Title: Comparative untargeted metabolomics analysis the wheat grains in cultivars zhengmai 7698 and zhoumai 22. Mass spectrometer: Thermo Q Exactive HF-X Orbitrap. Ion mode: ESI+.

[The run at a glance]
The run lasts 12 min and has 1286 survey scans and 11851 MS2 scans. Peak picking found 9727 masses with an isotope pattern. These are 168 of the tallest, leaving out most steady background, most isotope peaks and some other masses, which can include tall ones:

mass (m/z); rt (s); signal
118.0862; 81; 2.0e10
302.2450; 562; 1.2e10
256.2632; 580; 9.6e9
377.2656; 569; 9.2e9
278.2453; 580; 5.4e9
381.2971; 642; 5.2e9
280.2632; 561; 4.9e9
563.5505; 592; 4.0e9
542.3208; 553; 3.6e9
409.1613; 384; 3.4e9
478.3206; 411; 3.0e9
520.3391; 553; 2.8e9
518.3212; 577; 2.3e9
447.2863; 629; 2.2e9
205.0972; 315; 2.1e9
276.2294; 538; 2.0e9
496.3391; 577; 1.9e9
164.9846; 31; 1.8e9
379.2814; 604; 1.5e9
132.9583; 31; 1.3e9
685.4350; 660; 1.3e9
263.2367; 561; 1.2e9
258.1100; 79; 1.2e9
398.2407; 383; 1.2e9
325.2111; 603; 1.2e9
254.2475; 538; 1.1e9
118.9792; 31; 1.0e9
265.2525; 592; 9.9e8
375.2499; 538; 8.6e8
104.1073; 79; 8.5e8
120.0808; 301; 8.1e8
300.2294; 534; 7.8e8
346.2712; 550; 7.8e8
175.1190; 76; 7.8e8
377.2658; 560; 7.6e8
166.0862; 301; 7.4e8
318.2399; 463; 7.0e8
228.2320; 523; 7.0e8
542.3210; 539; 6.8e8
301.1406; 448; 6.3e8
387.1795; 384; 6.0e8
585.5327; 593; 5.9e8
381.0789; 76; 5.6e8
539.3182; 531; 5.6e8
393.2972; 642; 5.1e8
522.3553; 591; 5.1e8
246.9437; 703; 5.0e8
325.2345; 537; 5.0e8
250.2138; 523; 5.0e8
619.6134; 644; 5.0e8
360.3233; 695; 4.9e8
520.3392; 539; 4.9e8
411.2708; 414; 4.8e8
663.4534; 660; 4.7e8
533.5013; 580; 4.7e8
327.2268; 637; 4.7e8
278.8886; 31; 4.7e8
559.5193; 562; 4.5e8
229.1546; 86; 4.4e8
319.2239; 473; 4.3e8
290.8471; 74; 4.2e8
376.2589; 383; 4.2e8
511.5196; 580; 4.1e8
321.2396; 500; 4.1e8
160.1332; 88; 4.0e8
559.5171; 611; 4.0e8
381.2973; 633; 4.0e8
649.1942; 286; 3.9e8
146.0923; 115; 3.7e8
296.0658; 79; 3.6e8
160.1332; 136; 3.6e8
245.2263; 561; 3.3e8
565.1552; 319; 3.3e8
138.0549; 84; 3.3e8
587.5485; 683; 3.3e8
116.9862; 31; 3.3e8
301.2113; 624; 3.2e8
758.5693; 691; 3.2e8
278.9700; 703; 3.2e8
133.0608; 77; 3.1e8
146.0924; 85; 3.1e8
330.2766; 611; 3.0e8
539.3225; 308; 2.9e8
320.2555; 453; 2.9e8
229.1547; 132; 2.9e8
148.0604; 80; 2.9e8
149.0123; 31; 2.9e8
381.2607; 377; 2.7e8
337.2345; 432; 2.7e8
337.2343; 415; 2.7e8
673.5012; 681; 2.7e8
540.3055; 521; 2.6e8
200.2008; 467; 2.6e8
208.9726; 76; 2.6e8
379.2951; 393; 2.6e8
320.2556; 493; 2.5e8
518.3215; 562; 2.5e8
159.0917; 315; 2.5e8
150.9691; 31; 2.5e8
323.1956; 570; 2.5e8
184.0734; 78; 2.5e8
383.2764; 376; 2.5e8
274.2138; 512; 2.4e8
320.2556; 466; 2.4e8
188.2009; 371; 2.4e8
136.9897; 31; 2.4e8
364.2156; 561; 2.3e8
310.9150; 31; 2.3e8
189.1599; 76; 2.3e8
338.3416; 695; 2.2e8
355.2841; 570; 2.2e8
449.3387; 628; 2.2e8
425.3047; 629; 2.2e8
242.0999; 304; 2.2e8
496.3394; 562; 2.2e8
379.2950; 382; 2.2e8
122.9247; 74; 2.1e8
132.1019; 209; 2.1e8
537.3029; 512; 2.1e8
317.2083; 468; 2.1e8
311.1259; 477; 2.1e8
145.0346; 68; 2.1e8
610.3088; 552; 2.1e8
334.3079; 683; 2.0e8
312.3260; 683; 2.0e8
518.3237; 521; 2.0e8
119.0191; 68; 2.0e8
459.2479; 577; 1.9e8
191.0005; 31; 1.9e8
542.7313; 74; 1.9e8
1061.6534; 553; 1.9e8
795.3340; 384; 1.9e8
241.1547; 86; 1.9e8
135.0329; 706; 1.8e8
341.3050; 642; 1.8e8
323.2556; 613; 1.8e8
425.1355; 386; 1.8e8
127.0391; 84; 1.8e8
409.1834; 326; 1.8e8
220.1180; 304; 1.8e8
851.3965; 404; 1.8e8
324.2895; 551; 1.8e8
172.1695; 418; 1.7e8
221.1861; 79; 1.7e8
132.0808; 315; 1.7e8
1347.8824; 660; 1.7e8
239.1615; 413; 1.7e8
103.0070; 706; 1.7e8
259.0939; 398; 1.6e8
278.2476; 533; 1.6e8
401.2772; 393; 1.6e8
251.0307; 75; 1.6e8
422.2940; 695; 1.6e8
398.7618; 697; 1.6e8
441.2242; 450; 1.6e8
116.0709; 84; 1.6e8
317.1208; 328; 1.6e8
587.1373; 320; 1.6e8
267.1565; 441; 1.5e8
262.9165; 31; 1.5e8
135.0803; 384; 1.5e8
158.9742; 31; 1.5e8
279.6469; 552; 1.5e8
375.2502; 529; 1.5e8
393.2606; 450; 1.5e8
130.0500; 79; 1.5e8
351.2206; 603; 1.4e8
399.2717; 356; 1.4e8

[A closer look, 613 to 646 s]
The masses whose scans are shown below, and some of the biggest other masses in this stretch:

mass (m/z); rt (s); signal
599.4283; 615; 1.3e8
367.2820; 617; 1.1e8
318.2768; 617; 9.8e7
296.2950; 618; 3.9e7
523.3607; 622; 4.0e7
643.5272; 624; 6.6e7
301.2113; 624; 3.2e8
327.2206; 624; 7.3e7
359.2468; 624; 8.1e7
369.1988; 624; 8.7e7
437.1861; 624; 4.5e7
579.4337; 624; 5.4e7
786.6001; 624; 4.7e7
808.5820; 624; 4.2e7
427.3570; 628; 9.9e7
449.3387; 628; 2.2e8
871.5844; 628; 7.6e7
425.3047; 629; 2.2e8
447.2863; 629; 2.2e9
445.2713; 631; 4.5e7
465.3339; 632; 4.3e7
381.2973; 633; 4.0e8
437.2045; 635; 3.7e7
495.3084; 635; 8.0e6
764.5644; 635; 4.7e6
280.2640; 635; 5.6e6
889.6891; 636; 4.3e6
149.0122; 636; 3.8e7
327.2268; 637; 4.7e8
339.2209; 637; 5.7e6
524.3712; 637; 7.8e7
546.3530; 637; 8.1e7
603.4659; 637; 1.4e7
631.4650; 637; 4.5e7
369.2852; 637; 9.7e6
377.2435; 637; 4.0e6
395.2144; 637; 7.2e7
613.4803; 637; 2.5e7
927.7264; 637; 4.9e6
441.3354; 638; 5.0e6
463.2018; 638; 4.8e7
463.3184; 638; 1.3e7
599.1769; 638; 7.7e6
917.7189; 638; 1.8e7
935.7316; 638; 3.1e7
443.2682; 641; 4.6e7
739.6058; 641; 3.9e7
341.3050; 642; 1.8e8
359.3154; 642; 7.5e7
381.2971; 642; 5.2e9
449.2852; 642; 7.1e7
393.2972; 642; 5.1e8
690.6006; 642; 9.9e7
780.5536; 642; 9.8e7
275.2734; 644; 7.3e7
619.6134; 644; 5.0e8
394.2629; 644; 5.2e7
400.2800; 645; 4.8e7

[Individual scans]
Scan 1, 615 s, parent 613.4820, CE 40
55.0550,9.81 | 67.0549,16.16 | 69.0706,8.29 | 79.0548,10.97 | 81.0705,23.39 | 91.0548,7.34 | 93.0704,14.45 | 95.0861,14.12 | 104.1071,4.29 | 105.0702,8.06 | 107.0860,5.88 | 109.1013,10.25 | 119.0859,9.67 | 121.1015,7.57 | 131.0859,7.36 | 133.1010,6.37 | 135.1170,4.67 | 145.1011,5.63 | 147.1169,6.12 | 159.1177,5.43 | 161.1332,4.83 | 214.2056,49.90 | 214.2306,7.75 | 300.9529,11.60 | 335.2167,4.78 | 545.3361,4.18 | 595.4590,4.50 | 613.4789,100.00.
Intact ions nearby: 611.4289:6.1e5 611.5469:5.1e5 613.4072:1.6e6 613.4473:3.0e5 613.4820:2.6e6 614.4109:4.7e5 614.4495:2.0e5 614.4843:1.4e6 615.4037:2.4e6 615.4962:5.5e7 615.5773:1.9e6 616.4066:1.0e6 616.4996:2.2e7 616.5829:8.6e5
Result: Fragments with one fitting formula: 95.0861 C7H11+, 93.0704 C7H9+, 81.0705 C6H9+, 79.0548 C6H7+, 67.0549 C5H7+.

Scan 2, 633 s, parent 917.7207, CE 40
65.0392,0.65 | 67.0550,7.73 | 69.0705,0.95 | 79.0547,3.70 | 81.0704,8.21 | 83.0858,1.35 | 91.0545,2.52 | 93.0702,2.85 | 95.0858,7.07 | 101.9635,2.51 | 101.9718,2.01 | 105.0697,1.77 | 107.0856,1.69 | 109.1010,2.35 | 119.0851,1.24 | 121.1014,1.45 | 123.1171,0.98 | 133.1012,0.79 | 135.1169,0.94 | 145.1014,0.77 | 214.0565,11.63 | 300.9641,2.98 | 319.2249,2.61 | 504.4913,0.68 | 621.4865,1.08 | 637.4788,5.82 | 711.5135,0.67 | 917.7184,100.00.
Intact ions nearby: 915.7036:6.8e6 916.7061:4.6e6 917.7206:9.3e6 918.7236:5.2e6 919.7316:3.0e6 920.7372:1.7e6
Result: The ion is C57H98NaO7+.

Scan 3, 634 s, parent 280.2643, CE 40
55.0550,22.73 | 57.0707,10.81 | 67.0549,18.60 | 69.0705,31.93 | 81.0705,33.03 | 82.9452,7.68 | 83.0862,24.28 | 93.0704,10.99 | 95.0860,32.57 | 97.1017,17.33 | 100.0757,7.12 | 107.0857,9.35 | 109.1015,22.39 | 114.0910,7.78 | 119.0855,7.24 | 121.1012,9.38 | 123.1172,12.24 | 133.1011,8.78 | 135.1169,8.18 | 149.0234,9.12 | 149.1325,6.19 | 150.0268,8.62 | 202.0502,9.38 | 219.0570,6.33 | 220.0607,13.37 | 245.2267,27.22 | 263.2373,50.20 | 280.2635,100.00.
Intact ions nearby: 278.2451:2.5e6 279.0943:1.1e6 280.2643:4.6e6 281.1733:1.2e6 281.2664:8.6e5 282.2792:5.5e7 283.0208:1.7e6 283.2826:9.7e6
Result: The ion is C18H34NO+. Class: Fatty Acyls.

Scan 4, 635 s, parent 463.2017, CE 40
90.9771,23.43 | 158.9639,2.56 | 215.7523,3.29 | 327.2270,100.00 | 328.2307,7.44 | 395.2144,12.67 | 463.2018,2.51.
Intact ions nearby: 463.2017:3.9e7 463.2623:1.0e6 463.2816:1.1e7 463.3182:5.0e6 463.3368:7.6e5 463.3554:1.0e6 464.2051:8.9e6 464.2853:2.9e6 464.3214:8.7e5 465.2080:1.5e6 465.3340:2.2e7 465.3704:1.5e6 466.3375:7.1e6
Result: No annotation.

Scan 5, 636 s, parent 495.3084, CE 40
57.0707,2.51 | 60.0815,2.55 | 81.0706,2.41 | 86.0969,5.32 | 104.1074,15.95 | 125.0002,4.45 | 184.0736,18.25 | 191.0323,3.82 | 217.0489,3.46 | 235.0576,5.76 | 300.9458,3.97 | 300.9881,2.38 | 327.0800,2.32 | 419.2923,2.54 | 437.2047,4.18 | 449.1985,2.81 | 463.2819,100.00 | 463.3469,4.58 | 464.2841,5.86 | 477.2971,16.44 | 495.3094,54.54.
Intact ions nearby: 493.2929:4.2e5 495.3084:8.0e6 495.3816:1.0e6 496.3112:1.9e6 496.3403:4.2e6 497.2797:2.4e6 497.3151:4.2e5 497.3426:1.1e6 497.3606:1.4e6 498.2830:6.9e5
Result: Ion formula probably C29H44NaO5+.

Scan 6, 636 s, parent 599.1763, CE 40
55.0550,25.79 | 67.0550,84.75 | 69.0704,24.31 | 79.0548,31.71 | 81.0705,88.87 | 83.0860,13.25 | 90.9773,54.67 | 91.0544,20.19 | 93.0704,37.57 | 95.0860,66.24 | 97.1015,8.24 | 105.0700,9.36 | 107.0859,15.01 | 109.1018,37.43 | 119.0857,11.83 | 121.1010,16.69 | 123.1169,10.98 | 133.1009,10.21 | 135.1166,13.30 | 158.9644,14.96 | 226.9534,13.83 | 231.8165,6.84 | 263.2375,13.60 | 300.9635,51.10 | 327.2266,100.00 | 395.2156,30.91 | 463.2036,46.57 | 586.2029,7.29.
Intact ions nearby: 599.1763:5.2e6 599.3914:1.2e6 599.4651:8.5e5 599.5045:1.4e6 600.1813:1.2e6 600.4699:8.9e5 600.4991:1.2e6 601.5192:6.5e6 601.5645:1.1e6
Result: Fragments with one fitting formula: 109.1018 C8H13+, 95.0860 C7H11+, 93.0704 C7H9+, 81.0705 C6H9+, 67.0550 C5H7+.

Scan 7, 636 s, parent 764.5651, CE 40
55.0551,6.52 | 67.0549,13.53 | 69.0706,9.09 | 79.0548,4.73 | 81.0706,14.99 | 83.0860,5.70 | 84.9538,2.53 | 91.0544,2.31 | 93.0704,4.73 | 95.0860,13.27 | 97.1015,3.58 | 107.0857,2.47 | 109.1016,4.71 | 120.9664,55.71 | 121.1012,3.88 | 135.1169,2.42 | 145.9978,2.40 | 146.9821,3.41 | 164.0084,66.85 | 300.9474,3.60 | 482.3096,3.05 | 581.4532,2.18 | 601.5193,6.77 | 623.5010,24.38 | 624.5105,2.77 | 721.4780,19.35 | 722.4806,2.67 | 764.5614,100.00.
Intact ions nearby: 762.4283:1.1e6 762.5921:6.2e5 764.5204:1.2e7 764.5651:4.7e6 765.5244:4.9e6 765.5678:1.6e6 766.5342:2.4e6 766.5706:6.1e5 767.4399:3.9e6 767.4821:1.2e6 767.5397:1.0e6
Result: Fragments with one fitting formula: 95.0860 C7H11+, 83.0860 C6H11+, 81.0706 C6H9+, 69.0706 C5H9+, 67.0549 C5H7+. The spectrum may be mixed.

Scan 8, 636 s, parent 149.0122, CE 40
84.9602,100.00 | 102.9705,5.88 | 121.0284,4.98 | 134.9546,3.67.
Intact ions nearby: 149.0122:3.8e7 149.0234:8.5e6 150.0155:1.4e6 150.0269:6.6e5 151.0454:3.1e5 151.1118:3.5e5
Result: Probably not a sample metabolite as such: calcium adduct ion, CaC3H9O4+.

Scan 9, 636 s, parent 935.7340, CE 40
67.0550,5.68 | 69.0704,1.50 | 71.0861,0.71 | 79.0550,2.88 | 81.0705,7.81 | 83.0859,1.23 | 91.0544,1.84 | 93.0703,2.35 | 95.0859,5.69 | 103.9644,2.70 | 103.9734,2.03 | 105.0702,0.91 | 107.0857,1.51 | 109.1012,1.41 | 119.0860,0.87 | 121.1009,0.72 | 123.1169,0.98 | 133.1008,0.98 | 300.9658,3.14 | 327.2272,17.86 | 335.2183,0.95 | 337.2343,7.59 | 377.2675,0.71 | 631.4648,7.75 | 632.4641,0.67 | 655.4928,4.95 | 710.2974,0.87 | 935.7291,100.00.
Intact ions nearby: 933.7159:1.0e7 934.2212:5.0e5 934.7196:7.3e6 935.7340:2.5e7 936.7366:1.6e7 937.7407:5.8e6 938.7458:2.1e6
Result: Ion formula probably C57H100NaO8+.

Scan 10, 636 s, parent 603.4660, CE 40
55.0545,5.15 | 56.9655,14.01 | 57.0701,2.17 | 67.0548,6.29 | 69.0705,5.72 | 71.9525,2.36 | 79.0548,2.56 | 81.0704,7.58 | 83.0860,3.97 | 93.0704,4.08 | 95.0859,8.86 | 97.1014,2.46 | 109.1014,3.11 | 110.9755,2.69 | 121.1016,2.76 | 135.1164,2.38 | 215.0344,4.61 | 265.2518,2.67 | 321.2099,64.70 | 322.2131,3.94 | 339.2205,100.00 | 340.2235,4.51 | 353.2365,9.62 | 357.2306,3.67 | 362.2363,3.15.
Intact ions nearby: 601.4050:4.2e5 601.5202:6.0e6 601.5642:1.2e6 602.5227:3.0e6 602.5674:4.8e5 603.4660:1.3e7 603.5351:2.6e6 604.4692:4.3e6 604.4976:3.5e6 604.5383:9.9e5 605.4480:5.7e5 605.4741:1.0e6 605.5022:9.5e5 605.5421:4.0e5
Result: Fragments with one fitting formula: 95.0859 C7H11+, 81.0704 C6H9+, 69.0705 C5H9+, 67.0548 C5H7+, 55.0545 C4H7+.

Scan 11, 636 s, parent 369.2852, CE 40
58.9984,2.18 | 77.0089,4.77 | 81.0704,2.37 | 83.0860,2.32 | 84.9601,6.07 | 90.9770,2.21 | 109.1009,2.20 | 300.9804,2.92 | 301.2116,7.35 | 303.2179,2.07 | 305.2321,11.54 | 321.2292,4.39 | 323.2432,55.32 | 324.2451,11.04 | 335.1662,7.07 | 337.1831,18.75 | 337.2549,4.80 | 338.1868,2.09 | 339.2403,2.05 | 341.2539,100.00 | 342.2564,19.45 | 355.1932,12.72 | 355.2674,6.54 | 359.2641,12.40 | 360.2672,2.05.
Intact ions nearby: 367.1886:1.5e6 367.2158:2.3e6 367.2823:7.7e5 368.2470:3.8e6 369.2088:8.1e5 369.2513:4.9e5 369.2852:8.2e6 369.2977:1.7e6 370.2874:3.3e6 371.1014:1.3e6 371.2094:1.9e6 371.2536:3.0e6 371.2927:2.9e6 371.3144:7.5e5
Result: Neutral losses: C2H4 to 341.2539, C2H6O to 323.2432.

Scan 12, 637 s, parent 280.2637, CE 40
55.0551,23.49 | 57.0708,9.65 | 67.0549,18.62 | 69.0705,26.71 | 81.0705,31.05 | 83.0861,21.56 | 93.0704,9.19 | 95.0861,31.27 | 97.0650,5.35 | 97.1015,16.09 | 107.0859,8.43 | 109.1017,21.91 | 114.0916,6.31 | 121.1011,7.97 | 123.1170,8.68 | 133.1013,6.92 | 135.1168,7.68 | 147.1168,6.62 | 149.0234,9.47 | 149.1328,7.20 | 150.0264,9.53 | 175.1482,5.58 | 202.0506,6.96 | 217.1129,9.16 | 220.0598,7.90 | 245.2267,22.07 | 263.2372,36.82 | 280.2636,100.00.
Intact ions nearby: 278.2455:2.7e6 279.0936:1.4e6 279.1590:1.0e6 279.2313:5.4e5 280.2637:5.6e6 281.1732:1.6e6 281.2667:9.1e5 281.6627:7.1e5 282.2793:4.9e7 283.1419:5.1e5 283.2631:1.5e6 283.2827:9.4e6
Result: The ion is C18H34NO+. Class: Fatty Acyls.

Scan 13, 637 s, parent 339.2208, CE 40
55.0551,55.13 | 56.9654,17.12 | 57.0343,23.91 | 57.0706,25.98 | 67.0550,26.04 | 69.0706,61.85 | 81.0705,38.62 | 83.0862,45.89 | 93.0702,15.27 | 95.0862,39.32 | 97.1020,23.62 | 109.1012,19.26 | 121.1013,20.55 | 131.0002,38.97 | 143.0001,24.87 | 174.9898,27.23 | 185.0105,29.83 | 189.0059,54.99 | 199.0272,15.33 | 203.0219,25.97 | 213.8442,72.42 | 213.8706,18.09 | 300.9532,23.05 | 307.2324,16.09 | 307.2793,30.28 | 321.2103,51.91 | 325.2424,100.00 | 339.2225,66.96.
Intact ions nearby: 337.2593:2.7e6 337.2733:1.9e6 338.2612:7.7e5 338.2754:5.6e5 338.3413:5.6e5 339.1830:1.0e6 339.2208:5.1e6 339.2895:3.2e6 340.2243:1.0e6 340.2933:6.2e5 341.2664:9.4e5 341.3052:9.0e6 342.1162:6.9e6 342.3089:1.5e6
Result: Neutral losses: H2O to 321.2103. Fragments with one fitting formula: 95.0862 C7H11+, 83.0862 C6H11+, 81.0705 C6H9+, 69.0706 C5H9+, 67.0550 C5H7+.

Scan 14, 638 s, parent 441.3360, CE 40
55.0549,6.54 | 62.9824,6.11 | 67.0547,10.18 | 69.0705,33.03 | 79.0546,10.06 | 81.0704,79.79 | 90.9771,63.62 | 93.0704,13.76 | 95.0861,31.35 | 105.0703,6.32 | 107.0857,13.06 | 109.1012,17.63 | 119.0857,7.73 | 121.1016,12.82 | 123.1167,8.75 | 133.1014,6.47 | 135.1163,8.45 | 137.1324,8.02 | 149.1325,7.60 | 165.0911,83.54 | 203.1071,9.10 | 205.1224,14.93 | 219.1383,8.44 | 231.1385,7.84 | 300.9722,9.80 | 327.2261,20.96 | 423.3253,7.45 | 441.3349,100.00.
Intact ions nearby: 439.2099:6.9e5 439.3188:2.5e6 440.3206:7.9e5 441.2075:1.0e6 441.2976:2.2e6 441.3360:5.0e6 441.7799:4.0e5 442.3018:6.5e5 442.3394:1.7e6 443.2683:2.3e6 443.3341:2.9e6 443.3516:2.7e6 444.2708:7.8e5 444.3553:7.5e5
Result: C29H45O3+; most likely C29H44O3 as [M+H]+. No structure assigned. Class: Prenol lipids.
Ranked candidates for C29H44O3 [M+H]+:
- 0.41 Vatiquinone, CC(C)=CCCC(C)=CCCC(C)=CCCC(C)(O)CCC1=C(C)C(=O)C(C)=C(C)C1=O
- 0.13 13'-hydroxy-alpha-tocotrienol, CC(=CCCC(C)=CCCC(C)=CCCC1(C)CCc2c(C)c(O)c(C)c(C)c2O1)CO
- 0.06 CC(C)=CCCC(C)=CCCC(C)=CCCC1(C)CCc2c(CO)c(O)c(C)c(C)c2O1
- 0.40 something else

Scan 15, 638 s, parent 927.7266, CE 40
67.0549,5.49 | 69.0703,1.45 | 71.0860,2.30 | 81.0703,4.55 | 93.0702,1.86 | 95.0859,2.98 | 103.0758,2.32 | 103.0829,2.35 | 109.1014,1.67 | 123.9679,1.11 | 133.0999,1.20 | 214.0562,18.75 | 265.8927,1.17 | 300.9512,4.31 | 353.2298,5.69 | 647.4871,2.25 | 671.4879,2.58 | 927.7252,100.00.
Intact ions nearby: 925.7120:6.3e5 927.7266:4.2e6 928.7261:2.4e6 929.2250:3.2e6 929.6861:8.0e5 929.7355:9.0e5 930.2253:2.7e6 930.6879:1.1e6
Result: Ion formula probably C55H100NaO9+. This scan alone may not settle the call.

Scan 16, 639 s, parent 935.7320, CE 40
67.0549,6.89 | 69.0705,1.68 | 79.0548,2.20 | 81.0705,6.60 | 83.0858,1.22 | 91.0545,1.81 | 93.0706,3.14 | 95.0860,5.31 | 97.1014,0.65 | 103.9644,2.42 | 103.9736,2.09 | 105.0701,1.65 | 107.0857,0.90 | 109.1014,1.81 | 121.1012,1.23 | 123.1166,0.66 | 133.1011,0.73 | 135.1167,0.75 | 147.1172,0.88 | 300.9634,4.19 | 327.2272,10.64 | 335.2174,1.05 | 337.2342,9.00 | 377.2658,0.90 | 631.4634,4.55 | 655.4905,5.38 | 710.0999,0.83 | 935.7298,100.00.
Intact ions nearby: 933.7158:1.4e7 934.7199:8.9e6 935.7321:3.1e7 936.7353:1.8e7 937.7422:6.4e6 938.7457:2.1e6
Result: Ion formula probably C57H100NaO8+.

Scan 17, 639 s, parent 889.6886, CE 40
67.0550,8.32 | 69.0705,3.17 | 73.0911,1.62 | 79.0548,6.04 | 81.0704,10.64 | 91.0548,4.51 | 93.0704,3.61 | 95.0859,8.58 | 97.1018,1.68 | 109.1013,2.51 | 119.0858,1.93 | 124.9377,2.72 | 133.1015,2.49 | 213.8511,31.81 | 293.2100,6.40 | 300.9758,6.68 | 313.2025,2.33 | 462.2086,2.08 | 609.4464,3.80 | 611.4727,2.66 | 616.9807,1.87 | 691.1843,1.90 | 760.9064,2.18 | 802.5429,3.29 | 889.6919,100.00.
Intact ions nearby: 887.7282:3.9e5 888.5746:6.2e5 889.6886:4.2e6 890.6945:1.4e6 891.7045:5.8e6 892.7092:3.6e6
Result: Fragments with one fitting formula: 95.0859 C7H11+, 91.0548 C7H7+, 81.0704 C6H9+, 79.0548 C6H7+, 67.0550 C5H7+.

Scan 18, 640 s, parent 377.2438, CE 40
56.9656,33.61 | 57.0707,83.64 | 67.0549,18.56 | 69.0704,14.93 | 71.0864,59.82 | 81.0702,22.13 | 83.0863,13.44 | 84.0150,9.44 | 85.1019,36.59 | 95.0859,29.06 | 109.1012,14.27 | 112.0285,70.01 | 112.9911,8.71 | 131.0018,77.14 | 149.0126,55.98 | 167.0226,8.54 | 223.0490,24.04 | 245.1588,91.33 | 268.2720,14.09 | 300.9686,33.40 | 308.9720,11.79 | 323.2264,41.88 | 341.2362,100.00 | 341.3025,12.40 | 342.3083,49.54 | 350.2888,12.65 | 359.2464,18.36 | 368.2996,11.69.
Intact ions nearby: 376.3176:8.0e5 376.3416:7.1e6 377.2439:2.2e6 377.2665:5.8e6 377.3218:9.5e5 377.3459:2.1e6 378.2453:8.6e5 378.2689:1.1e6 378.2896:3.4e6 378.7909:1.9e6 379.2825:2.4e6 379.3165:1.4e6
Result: Fragments with one fitting formula: 95.0859 C7H11+, 85.1019 C6H13+, 81.0702 C6H9+, 71.0864 C5H11+, 67.0549 C5H7+. The spectrum may be mixed.

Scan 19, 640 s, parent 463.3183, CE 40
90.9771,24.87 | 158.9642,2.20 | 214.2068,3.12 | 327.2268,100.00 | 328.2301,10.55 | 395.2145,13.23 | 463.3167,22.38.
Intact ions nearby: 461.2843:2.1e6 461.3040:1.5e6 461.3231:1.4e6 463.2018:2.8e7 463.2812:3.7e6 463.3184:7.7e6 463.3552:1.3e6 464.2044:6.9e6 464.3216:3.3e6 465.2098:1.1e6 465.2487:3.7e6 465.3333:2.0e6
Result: The ion is C29H44NaO3+. Another ion of the same compound would help confirm this. The spectrum may be mixed.

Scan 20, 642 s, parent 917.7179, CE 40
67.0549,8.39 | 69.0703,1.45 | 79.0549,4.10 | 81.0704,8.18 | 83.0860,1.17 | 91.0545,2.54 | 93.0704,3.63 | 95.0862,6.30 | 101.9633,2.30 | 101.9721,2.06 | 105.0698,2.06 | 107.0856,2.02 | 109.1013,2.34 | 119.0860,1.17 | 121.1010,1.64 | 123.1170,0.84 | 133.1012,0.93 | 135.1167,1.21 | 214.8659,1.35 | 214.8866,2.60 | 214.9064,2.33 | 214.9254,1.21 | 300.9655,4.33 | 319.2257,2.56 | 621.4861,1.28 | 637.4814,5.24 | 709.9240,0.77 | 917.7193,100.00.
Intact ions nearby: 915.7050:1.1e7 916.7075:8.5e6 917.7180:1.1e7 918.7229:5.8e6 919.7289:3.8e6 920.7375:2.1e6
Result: Ion formula probably C57H98NaO7+.

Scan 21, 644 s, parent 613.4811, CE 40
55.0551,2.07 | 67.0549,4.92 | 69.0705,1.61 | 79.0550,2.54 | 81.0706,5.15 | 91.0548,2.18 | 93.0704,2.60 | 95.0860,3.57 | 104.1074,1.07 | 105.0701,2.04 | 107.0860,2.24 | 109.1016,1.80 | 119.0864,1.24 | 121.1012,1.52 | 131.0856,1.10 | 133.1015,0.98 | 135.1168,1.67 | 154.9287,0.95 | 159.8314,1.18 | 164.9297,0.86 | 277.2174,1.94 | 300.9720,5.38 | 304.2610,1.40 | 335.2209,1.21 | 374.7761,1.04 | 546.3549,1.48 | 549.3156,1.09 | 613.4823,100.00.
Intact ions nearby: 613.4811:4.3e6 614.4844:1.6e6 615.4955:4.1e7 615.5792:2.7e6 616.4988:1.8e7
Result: Ion formula probably C39H65O5+.

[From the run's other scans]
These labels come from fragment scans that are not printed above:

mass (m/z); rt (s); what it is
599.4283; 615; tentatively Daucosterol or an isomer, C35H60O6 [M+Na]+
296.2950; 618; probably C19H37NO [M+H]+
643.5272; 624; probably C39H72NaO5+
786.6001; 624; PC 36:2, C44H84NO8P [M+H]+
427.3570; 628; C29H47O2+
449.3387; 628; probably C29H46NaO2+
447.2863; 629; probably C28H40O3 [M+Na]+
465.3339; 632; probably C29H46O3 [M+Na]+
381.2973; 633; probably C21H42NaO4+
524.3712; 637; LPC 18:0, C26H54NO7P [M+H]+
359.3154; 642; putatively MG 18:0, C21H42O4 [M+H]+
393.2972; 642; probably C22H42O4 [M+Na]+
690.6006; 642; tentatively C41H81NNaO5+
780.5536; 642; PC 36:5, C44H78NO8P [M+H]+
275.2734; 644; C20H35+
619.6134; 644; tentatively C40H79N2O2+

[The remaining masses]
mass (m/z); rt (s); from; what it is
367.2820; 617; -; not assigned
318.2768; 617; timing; probably [M+Na]+ of the molecule that gives 296.2950 (C19H37NO)
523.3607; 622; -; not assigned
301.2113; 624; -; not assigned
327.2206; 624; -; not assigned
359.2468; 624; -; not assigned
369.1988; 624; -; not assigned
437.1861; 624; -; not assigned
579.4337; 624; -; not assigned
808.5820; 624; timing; probably [M+Na]+ of the molecule that gives 786.6001 (PC 36:2)
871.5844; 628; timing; probably [2M+Na]+ of the molecule that gives 447.2863 (C28H40O3)
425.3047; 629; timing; probably [M+H]+ of the molecule that gives 447.2863 (C28H40O3)
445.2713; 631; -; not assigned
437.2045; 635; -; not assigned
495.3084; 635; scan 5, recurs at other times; tentatively C29H44NaO5+ (perhaps background, or a peak's tail)
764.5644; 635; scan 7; not assigned
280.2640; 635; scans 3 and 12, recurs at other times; C18H34NO+ (perhaps background, or a peak's tail)
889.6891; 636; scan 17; not assigned
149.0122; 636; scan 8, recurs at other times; probably a calcium adduct ion (perhaps background, or a peak's tail)
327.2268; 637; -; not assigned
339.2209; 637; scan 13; not assigned
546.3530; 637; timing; probably [M+Na]+ of the molecule that gives 524.3712 (LPC 18:0)
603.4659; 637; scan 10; not assigned
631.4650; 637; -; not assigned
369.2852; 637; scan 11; not assigned
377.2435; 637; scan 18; not assigned
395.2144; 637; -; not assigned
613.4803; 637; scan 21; tentatively C39H65O5+
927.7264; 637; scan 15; tentatively C55H100NaO9+
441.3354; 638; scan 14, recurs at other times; probably C29H44O3 [M+H]+ (perhaps background, or a peak's tail)
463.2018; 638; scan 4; not assigned
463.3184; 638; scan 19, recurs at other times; probably C29H44NaO3+ (the spectrum may be mixed) (perhaps background, or a peak's tail)
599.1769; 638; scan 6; not assigned
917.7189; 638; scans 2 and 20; C57H98NaO7+
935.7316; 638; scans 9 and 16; tentatively C57H100NaO8+
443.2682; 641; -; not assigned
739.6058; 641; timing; probably [2M+Na]+ of the molecule that gives 359.3154 (putatively MG 18:0)
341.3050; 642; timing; probably [M+H-H2O]+ of the molecule that gives 359.3154 (putatively MG 18:0)
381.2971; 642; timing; probably [M+Na]+ of the molecule that gives 359.3154 (putatively MG 18:0)
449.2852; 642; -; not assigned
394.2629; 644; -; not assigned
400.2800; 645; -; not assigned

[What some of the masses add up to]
- At 618 s, 2 masses probably come from one molecule, C19H37NO: 296.2950 [M+H]+ and 318.2768 [M+Na]+.
- At 624 s, 2 masses probably come from one molecule, PC 36:2 (C44H84NO8P): 786.6001 [M+H]+ and 808.5820 [M+Na]+.
- At 629 s, 3 masses probably come from one molecule, C28H40O3: 447.2863 [M+Na]+, 425.3047 [M+H]+ and 871.5844 [2M+Na]+.
- At 637 s, 2 masses probably come from one molecule, LPC 18:0 (C26H54NO7P): 524.3712 [M+H]+ and 546.3530 [M+Na]+.
- At 642 s, 4 masses probably come from one molecule, putatively MG 18:0 (C21H42O4): 359.3154 [M+H]+, 381.2971 [M+Na]+, 341.3050 [M+H-H2O]+ and 739.6058 [2M+Na]+.